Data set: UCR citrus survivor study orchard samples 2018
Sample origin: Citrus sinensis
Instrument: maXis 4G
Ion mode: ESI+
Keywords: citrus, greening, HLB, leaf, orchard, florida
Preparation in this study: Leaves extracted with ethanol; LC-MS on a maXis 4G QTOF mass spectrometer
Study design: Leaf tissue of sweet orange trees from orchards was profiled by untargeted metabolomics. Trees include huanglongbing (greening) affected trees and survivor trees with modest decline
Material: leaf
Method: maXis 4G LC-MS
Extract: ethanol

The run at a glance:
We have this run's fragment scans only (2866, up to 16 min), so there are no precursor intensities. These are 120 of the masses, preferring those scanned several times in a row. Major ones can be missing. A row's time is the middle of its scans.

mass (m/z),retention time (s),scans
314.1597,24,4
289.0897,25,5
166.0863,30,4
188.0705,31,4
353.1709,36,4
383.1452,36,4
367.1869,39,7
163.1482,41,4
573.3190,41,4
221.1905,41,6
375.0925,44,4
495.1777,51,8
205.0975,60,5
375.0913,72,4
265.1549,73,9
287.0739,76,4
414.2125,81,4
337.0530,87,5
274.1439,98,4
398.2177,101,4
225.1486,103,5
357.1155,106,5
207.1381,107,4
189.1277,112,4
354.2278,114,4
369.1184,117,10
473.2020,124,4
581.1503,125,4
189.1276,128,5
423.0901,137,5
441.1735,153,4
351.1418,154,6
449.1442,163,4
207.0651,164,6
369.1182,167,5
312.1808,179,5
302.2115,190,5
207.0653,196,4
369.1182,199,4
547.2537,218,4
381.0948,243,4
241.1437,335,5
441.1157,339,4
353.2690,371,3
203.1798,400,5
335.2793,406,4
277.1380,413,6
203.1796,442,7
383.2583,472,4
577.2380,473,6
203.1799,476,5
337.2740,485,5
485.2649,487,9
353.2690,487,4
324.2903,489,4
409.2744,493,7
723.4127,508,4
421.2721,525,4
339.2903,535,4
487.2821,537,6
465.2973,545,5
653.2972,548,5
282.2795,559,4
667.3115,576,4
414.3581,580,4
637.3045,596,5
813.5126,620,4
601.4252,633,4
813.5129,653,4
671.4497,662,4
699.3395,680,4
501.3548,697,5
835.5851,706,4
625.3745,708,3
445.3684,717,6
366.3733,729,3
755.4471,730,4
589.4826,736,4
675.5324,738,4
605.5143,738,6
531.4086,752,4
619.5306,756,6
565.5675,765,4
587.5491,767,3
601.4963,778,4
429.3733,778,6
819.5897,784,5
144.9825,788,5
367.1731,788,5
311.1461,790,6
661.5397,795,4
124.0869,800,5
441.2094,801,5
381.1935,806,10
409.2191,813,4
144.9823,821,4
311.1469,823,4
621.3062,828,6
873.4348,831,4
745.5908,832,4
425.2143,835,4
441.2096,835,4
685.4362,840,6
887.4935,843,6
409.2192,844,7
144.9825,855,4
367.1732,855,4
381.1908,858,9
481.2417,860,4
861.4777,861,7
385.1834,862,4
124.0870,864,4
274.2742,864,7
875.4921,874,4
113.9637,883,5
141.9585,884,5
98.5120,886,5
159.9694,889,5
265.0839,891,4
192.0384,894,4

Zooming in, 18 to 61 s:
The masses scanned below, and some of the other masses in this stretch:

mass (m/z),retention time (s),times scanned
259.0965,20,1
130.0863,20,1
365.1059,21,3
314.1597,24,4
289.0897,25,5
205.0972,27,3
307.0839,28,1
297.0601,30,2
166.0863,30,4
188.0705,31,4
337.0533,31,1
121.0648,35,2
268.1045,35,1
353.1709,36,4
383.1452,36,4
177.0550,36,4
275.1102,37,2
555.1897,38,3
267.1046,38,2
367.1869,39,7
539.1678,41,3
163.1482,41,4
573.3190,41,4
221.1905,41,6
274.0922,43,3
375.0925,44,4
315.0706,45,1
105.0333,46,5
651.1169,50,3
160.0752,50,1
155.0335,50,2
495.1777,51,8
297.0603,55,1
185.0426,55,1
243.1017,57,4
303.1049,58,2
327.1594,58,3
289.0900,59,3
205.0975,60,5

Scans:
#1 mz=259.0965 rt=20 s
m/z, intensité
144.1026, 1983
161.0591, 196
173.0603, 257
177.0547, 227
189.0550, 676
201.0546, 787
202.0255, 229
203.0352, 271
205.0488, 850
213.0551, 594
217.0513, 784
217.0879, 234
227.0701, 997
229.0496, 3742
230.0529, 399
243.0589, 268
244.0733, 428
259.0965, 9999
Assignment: Likely formula C15H14O4 ([M+H]+, ion C15H15O4+). Confidence 0.87.
Annotated peaks: 259.0965 C15H15O4+ (precursor); 244.0733 C14H12O4+•; 229.0496 C13H9O4+ (C2H6 lost); 227.0701 C14H11O3+ (CH4O lost); 213.0551 C13H9O3+ (C2H6O lost); 205.0488 C11H9O4+ (C4H6 lost); 201.0546 C12H9O3+ (C3H6O lost); 189.0550 C11H9O3+ (C4H6O lost); 177.0547 C10H9O3+ (C5H6O lost); 173.0603 C11H9O2+ (C4H6O2 lost); 161.0591 C10H9O2+ (C5H6O2 lost)
Structure candidates for C15H14O4 [M+H]+, most likely first: 24% Xanthoxyletin, COc1c2c(cc3oc(=O)ccc13)OC(C)(C)C=C2; 7% 5-Methoxyseselin, COc1cc2c(c3oc(=O)ccc13)C=CC(C)(C)O2; 69% something else

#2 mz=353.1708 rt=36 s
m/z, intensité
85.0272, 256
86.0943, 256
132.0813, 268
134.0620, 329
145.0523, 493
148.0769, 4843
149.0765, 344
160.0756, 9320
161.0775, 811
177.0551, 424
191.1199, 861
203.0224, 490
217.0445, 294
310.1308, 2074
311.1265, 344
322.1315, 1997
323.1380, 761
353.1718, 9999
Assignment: Tentative composition C17H25N2O6+. This scan alone may not settle the call. Confidence 0.73.
Annotated peaks: 353.1718 C17H25N2O6+ (precursor); 177.0551 C10H9O3+; 160.0756 C10H10NO+

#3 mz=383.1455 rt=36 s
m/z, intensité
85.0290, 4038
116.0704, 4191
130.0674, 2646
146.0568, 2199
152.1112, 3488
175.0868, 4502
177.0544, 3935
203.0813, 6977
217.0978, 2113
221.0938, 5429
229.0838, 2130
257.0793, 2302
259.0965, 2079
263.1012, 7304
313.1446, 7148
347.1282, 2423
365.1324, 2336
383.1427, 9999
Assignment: Likely formula C17H22N2O8 ([M+H]+, ion C17H23N2O8+). This scan alone may not settle the call. Confidence 0.86.
Annotated peaks: 383.1427 C17H23N2O8+ (precursor); 365.1324 C17H21N2O7+ (H2O lost); 263.1012 C13H15N2O4+; 259.0965 C15H15O4+; 217.0978 C12H13N2O2+; 203.0813 C11H11N2O2+; 177.0544 C10H9O3+; 175.0868 C10H11N2O+; 116.0704 C5H10NO2+; 85.0290 C4H5O2+

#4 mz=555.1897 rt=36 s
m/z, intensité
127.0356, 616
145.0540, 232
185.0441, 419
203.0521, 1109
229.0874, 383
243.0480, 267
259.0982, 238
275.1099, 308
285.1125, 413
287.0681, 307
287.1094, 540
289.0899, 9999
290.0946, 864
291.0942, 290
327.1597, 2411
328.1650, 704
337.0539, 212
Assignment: Tentative composition C20H36NaO16+. Confidence 0.78.
Annotated peaks: 289.0899 C10H18NaO8+; 287.1094 C11H20NaO7+; 285.1125 C17H17O4+; 203.0521 C6H12NaO6+; 185.0441 C8H9O5+; 127.0356 C4H8NaO3+

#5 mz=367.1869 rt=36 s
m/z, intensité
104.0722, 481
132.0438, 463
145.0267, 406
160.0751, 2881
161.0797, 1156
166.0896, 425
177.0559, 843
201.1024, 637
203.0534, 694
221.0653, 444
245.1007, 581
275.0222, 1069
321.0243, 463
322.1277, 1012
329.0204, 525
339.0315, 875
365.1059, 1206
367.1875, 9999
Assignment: Tentative composition C18H27N2O6+.

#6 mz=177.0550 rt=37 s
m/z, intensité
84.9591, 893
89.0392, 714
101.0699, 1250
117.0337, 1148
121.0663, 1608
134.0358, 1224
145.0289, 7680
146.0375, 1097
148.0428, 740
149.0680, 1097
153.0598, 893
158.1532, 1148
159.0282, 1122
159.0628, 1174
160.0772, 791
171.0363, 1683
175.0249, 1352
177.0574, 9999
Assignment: Neutral losses: CH4O to 145.0289, C2H4O2 to 117.0337. Fragments with one fitting formula: 89.0392 C7H5+.

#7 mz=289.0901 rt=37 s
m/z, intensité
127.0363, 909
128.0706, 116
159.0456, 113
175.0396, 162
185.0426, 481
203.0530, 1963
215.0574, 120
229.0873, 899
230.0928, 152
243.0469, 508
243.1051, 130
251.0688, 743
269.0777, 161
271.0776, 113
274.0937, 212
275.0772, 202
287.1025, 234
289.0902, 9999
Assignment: Likely formula C10H18O8 ([M+Na]+, ion C10H18NaO8+). Confidence 0.95.
Annotated peaks: 289.0902 C10H18NaO8+ (precursor); 271.0776 C10H16NaO7+ (H2O lost); 243.0469 C8H12NaO7+ (C2H6O lost); 203.0530 C6H12NaO6+ (C4H6O2 lost); 185.0426 C6H10NaO5+; 127.0363 C4H8NaO3+
Structure candidates for C10H18O8 [M+Na]+, most likely first: 50% CC(C)(OC1OC(CO)C(O)C(O)C1O)C(=O)O; 50% something else

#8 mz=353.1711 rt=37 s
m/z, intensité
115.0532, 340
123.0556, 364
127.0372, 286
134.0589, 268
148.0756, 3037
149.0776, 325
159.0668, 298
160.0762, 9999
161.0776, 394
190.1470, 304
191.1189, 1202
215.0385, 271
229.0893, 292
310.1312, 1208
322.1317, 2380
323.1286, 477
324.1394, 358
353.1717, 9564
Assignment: Tentative composition C17H25N2O6+. This scan alone may not settle the call. Confidence 0.73.
Annotated peaks: 353.1717 C17H25N2O6+ (precursor); 160.0762 C10H10NO+; 148.0756 C9H10NO+

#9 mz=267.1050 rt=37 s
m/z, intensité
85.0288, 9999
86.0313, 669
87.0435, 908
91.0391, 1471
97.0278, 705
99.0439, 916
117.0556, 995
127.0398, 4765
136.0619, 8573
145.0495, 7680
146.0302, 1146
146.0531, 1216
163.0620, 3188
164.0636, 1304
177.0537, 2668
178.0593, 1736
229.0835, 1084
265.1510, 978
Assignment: Fragments with one fitting formula: 99.0439 C5H7O2+, 91.0391 C3H7O3+, 87.0435 C4H7O2+, 85.0288 C4H5O2+.

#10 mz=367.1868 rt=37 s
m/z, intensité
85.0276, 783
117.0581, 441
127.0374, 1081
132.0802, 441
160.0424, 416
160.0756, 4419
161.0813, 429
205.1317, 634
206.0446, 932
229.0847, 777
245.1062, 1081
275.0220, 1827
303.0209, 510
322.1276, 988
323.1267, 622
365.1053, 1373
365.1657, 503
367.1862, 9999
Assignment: Composition C18H27N2O6+; not identified further. This scan alone may not settle the call.

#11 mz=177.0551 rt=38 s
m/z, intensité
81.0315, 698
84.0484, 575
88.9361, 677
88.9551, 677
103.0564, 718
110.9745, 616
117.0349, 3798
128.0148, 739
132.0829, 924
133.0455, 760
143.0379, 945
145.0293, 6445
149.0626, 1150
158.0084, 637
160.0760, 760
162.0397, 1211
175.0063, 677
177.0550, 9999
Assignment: Tentative composition C10H9O3+.

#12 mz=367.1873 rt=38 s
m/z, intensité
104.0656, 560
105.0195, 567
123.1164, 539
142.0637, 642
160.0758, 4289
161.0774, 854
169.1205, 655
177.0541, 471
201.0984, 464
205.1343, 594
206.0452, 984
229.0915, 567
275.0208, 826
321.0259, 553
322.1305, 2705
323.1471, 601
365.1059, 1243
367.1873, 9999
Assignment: Composition C18H27N2O6+; not identified further. This scan alone may not settle the call.

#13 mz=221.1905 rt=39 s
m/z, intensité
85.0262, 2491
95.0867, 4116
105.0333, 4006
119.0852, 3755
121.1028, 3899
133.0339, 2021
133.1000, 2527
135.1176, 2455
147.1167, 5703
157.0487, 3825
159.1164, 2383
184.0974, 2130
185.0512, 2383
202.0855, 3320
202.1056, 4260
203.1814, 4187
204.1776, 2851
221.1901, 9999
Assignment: Composition C15H25O+; not identified further. Much of the strong signal is not assigned to this ion.

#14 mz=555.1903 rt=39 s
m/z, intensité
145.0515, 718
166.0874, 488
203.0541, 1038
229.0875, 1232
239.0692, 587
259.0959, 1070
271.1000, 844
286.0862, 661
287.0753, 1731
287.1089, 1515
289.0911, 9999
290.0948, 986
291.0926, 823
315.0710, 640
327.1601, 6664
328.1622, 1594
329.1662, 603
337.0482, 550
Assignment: Likely formula C10H18O8 ([2M+Na]+, ion C20H36NaO16+). This ion alone may not settle the call. Confidence 0.92.
Annotated peaks: 291.0926 C8H19O11+; 289.0911 C12H17O8+; 287.1089 C11H20NaO7+; 287.0753 C12H15O8+; 259.0959 C15H15O4+; 239.0692 C15H11O3+; 203.0541 C8H11O6+

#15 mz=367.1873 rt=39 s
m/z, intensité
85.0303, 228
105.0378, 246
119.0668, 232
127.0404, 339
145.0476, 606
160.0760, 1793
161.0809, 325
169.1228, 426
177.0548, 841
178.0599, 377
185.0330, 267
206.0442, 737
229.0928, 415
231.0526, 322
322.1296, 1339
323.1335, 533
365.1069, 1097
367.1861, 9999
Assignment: Likely formula C18H26N2O6 ([M+H]+, ion C18H27N2O6+). This scan alone may not settle the call. Confidence 0.90.
Annotated peaks: 367.1861 C18H27N2O6+ (precursor); 322.1296 C16H20NO6+ (C2H7N lost); 206.0442 C10H8NO4+; 177.0548 C10H9O3+; 169.1228 C10H17O2+; 160.0760 C10H10NO+
Structure candidates for C18H26N2O6 [M+H]+, most likely first: 40% CN(C)CCc1c[nH]c2ccc(OC3OC(CO)C(O)C(O)C3O)cc12; 15% CN(C)CCc1c[nH]c2cc(OC3OC(CO)C(O)C(O)C3O)ccc12; 4% CN(C)CCc1c[nH]c2cccc(OC3(CO)OC(CO)C(O)C3O)c12; 41% something else

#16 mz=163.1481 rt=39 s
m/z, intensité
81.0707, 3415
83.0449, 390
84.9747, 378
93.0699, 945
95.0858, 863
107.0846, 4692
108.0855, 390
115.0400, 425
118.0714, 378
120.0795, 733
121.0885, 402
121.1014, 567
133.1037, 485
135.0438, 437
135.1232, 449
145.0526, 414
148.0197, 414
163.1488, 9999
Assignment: Neutral losses: C3H6 to 121.1014, C4H8 to 107.0846, C5H8 to 95.0858. Fragments with one fitting formula: 121.1014 C9H13+, 95.0858 C7H11+, 93.0699 C7H9+.

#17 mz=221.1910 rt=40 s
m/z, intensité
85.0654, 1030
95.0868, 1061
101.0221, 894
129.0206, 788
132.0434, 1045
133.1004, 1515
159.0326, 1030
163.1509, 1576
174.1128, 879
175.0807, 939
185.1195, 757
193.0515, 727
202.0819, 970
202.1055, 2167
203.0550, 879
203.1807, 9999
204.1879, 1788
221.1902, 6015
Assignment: Composition C15H25O+; not identified further. This scan alone may not settle the call.

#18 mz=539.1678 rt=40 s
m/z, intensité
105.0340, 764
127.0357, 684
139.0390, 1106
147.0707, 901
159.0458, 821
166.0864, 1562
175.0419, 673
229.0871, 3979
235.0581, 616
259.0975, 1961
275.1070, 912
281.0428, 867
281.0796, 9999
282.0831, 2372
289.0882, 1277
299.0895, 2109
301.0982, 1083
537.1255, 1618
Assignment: Composition C30H28NaO8+; not identified further. Confidence 0.96.
Annotated peaks: 299.0895 C15H16NaO5+; 289.0882 C10H18NaO8+; 281.0796 C17H13O4+; 281.0428 C14H10NaO5+; 275.1070 C19H15O2+; 259.0975 C15H15O4+; 235.0581 C10H12NaO5+; 139.0390 C7H7O3+; 127.0357 C4H8NaO3+; 105.0340 C7H5O+

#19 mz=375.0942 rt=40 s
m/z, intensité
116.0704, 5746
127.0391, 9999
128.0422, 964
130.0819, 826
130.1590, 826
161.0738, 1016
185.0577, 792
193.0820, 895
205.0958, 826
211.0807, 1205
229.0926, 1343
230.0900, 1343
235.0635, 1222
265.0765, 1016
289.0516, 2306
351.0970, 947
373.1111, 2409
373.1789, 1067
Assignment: Tentative composition C15H19O11+. This scan alone may not settle the call.

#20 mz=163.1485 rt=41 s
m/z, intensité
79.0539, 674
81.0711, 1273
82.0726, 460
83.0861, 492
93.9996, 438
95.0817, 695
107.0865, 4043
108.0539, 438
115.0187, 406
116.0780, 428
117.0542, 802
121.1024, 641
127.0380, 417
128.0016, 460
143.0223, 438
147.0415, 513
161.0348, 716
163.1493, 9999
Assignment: Tentative composition C12H19+.

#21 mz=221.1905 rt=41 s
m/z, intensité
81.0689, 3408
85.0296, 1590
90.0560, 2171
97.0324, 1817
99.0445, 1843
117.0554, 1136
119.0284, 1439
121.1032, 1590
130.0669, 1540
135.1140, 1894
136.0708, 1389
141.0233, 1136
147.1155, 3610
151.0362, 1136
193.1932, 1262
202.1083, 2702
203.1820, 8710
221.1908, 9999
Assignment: Tentative composition C15H25O+.

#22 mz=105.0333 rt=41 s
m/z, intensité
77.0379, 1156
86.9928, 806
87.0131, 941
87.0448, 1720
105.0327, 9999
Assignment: Composition C7H5O+; not identified further. This scan alone may not settle the call.

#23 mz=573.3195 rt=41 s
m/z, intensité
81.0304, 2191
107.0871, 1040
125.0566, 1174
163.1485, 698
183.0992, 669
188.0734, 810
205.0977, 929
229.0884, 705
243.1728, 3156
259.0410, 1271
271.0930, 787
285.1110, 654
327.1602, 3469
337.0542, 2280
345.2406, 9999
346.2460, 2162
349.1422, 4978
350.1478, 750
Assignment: Fragments with one fitting formula: 163.1485 C12H19+.

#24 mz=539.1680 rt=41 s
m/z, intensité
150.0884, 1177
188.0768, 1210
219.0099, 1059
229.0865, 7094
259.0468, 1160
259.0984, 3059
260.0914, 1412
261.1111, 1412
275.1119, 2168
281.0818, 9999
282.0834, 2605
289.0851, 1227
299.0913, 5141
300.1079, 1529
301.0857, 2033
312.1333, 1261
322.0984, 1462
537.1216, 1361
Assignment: Tentative composition C30H28NaO8+. Confidence 0.59.
Annotated peaks: 322.0984 C23H14O2+•; 312.1333 C17H21NaO4+•; 301.0857 C20H13O3+; 299.0913 C17H15O5+; 289.0851 C19H13O3+; 281.0818 C17H13O4+; 275.1119 C12H19O7+; 261.1111 C15H17O4+; 229.0865 C14H13O3+; 219.0099 C5H8NaO8+

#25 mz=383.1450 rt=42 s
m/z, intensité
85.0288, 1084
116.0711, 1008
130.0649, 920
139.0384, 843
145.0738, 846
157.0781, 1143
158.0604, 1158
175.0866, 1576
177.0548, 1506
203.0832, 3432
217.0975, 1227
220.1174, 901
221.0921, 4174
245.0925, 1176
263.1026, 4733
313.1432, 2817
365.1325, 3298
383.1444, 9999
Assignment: Likely formula C17H22N2O8 ([M+H]+, ion C17H23N2O8+). Confidence 0.77.
Annotated peaks: 383.1444 C17H23N2O8+ (precursor); 365.1325 C17H21N2O7+ (H2O lost); 263.1026 C13H15N2O4+; 245.0925 C13H13N2O3+; 221.0921 C11H13N2O3+; 220.1174 C9H18NO5+; 217.0975 C12H13N2O2+; 177.0548 C10H9O3+; 175.0866 C10H11N2O+; 158.0604 C10H8NO+; 139.0384 C7H7O3+; 130.0649 C9H8N+; 116.0711 C5H10NO2+; 85.0288 C4H5O2+

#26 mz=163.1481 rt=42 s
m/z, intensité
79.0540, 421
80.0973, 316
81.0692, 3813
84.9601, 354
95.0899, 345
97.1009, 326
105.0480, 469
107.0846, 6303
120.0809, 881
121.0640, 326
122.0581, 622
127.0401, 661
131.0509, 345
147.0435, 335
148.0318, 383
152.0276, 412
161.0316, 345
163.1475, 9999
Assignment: Neutral losses: C4H8 to 107.0846. Formula candidates: C12H19+, score 0.51. If C12H19+: fragments: 107.0846 C8H11+, 97.1009 C7H13+, 81.0692 C6H9+, 79.0540 C6H7+.

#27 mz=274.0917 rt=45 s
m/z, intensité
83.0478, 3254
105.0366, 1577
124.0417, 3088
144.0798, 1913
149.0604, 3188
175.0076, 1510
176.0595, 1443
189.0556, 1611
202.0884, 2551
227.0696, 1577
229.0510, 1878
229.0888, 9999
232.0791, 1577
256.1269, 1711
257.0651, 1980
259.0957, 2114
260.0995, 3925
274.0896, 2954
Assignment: Neutral losses: NH3 to 257.0651.

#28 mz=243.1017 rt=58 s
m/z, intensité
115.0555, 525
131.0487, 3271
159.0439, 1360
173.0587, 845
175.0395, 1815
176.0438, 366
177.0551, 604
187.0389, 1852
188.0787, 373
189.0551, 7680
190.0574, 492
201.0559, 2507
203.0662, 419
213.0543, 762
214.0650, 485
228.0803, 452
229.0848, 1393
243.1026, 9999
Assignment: Composition C15H15O3+; not identified further. Confidence 1.00. Likely class: Coumarins and derivatives.
Annotated peaks: 243.1026 C15H15O3+ (precursor); 229.0848 C14H13O3+ (CH2 lost); 213.0543 C13H9O3+ (C2H6 lost); 189.0551 C11H9O3+ (C4H6 lost); 187.0389 C11H7O3+ (C4H8 lost); 177.0551 C10H9O3+ (C5H6 lost); 175.0395 C10H7O3+ (C5H8 lost); 173.0587 C11H9O2+ (C4H6O lost); 159.0439 C10H7O2+ (C5H8O lost); 131.0487 C9H7O+

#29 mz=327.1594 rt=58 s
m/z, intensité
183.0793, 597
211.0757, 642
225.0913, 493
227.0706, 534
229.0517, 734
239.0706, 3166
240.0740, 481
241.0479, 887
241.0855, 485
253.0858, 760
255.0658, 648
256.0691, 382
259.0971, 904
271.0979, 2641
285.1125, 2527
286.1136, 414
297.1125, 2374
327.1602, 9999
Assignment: Likely formula C20H22O4 ([M+H]+, ion C20H23O4+). Confidence 0.98.
Annotated peaks: 327.1602 C20H23O4+ (precursor); 297.1125 C18H17O4+ (C2H6 lost); 285.1125 C17H17O4+ (C3H6 lost); 259.0971 C15H15O4+ (C5H8 lost); 255.0658 C15H11O4+ (C5H12 lost); 253.0858 C16H13O3+ (C4H10O lost); 241.0855 C15H13O3+ (C5H10O lost); 239.0706 C15H11O3+ (C5H12O lost); 227.0706 C14H11O3+; 225.0913 C15H13O2+; 211.0757 C14H11O2+; 183.0793 C13H11O+
Structure candidates for C20H22O4 [M+H]+, most likely first: 29% Dentatin, C=CC(C)(C)c1c2c(c(OC)c3ccc(=O)oc13)C=CC(C)(C)O2; 17% C=CC(C)(C)c1c(OC)c2c(c3ccc(=O)oc13)OC(C)(C)C=C2; 54% something else

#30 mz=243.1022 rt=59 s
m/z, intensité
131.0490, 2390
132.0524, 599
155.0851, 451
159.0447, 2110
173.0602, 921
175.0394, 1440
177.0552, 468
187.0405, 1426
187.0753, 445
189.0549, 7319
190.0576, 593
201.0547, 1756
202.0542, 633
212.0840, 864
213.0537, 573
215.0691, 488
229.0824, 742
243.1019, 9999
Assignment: Composition C15H15O3+; not identified further. Confidence 1.00. Likely class: Coumarins and derivatives.
Annotated peaks: 243.1019 C15H15O3+ (precursor); 215.0691 C13H11O3+ (C2H4 lost); 213.0537 C13H9O3+ (C2H6 lost); 201.0547 C12H9O3+ (C3H6 lost); 189.0549 C11H9O3+ (C4H6 lost); 187.0753 C12H11O2+ (C3H4O lost); 177.0552 C10H9O3+ (C5H6 lost); 175.0394 C10H7O3+ (C5H8 lost); 173.0602 C11H9O2+ (C4H6O lost); 159.0447 C10H7O2+ (C5H8O lost); 155.0851 C12H11+ (C3H4O3 lost); 131.0490 C9H7O+

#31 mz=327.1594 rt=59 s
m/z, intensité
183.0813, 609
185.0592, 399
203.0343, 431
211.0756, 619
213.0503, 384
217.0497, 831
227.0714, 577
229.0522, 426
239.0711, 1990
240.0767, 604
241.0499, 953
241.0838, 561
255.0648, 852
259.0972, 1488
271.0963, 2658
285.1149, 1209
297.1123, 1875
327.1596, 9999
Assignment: Composition C20H23O4+; not identified further. Confidence 1.00.
Annotated peaks: 327.1596 C20H23O4+ (precursor); 297.1123 C18H17O4+ (C2H6 lost); 271.0963 C16H15O4+ (C4H8 lost); 259.0972 C15H15O4+ (C5H8 lost); 255.0648 C15H11O4+ (C5H12 lost); 241.0499 C14H9O4+ (C6H14 lost); 239.0711 C15H11O3+ (C5H12O lost); 217.0497 C12H9O4+; 211.0756 C14H11O2+; 203.0343 C11H7O4+; 185.0592 C12H9O2+

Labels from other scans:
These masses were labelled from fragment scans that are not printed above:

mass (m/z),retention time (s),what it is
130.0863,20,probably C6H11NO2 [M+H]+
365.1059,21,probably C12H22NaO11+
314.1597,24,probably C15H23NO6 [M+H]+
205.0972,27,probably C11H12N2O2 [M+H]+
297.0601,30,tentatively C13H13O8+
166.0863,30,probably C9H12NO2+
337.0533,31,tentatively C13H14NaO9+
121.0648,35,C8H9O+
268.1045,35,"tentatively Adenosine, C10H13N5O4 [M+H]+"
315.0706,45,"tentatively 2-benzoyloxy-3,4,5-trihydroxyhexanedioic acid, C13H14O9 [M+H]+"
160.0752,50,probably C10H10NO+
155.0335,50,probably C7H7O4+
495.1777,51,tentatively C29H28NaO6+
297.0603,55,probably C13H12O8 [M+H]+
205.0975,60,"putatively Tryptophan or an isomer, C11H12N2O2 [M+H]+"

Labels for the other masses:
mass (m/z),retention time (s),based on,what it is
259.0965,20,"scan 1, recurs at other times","probably C15H14O4 [M+H]+ (perhaps background, or a peak's tail)"
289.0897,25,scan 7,probably C10H18O8 [M+Na]+
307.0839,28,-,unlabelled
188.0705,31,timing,probably [M+H-NH3]+ of the molecule that gives 205.0972 (C11H12N2O2)
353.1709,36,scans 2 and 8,tentatively C17H25N2O6+
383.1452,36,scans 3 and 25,probably C17H22N2O8 [M+H]+
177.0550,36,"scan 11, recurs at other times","tentatively C10H9O3+ (perhaps background, or a peak's tail)"
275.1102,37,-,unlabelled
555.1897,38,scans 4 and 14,probably C10H18O8 [2M+Na]+
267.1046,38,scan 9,unlabelled
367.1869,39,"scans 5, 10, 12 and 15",probably C18H26N2O6 [M+H]+
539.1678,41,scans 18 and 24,C30H28NaO8+
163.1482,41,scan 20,tentatively C12H19+
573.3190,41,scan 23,unlabelled
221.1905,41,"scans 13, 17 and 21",probably C15H25O+ (the spectrum may be mixed)
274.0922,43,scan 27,unlabelled
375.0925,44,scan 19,tentatively C15H19O11+
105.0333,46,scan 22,probably C7H5O+
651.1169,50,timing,probably [2M+Na]+ of the molecule that gives 315.0706 (C13H14O9)
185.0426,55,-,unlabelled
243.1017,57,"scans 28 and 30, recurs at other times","C15H15O3+ (perhaps background, or a peak's tail)"
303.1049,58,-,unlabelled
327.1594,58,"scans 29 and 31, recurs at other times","probably C20H22O4 [M+H]+ (perhaps background, or a peak's tail)"
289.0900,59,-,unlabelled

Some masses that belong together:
- At 27 s, 2 masses probably come from one molecule, C11H12N2O2: 205.0972 [M+H]+ and 188.0705 [M+H-NH3]+.
- At 45 s, 2 masses probably come from one molecule, tentatively 2-benzoyloxy-3,4,5-trihydroxyhexanedioic acid (C13H14O9): 315.0706 [M+H]+ and 651.1169 [2M+Na]+.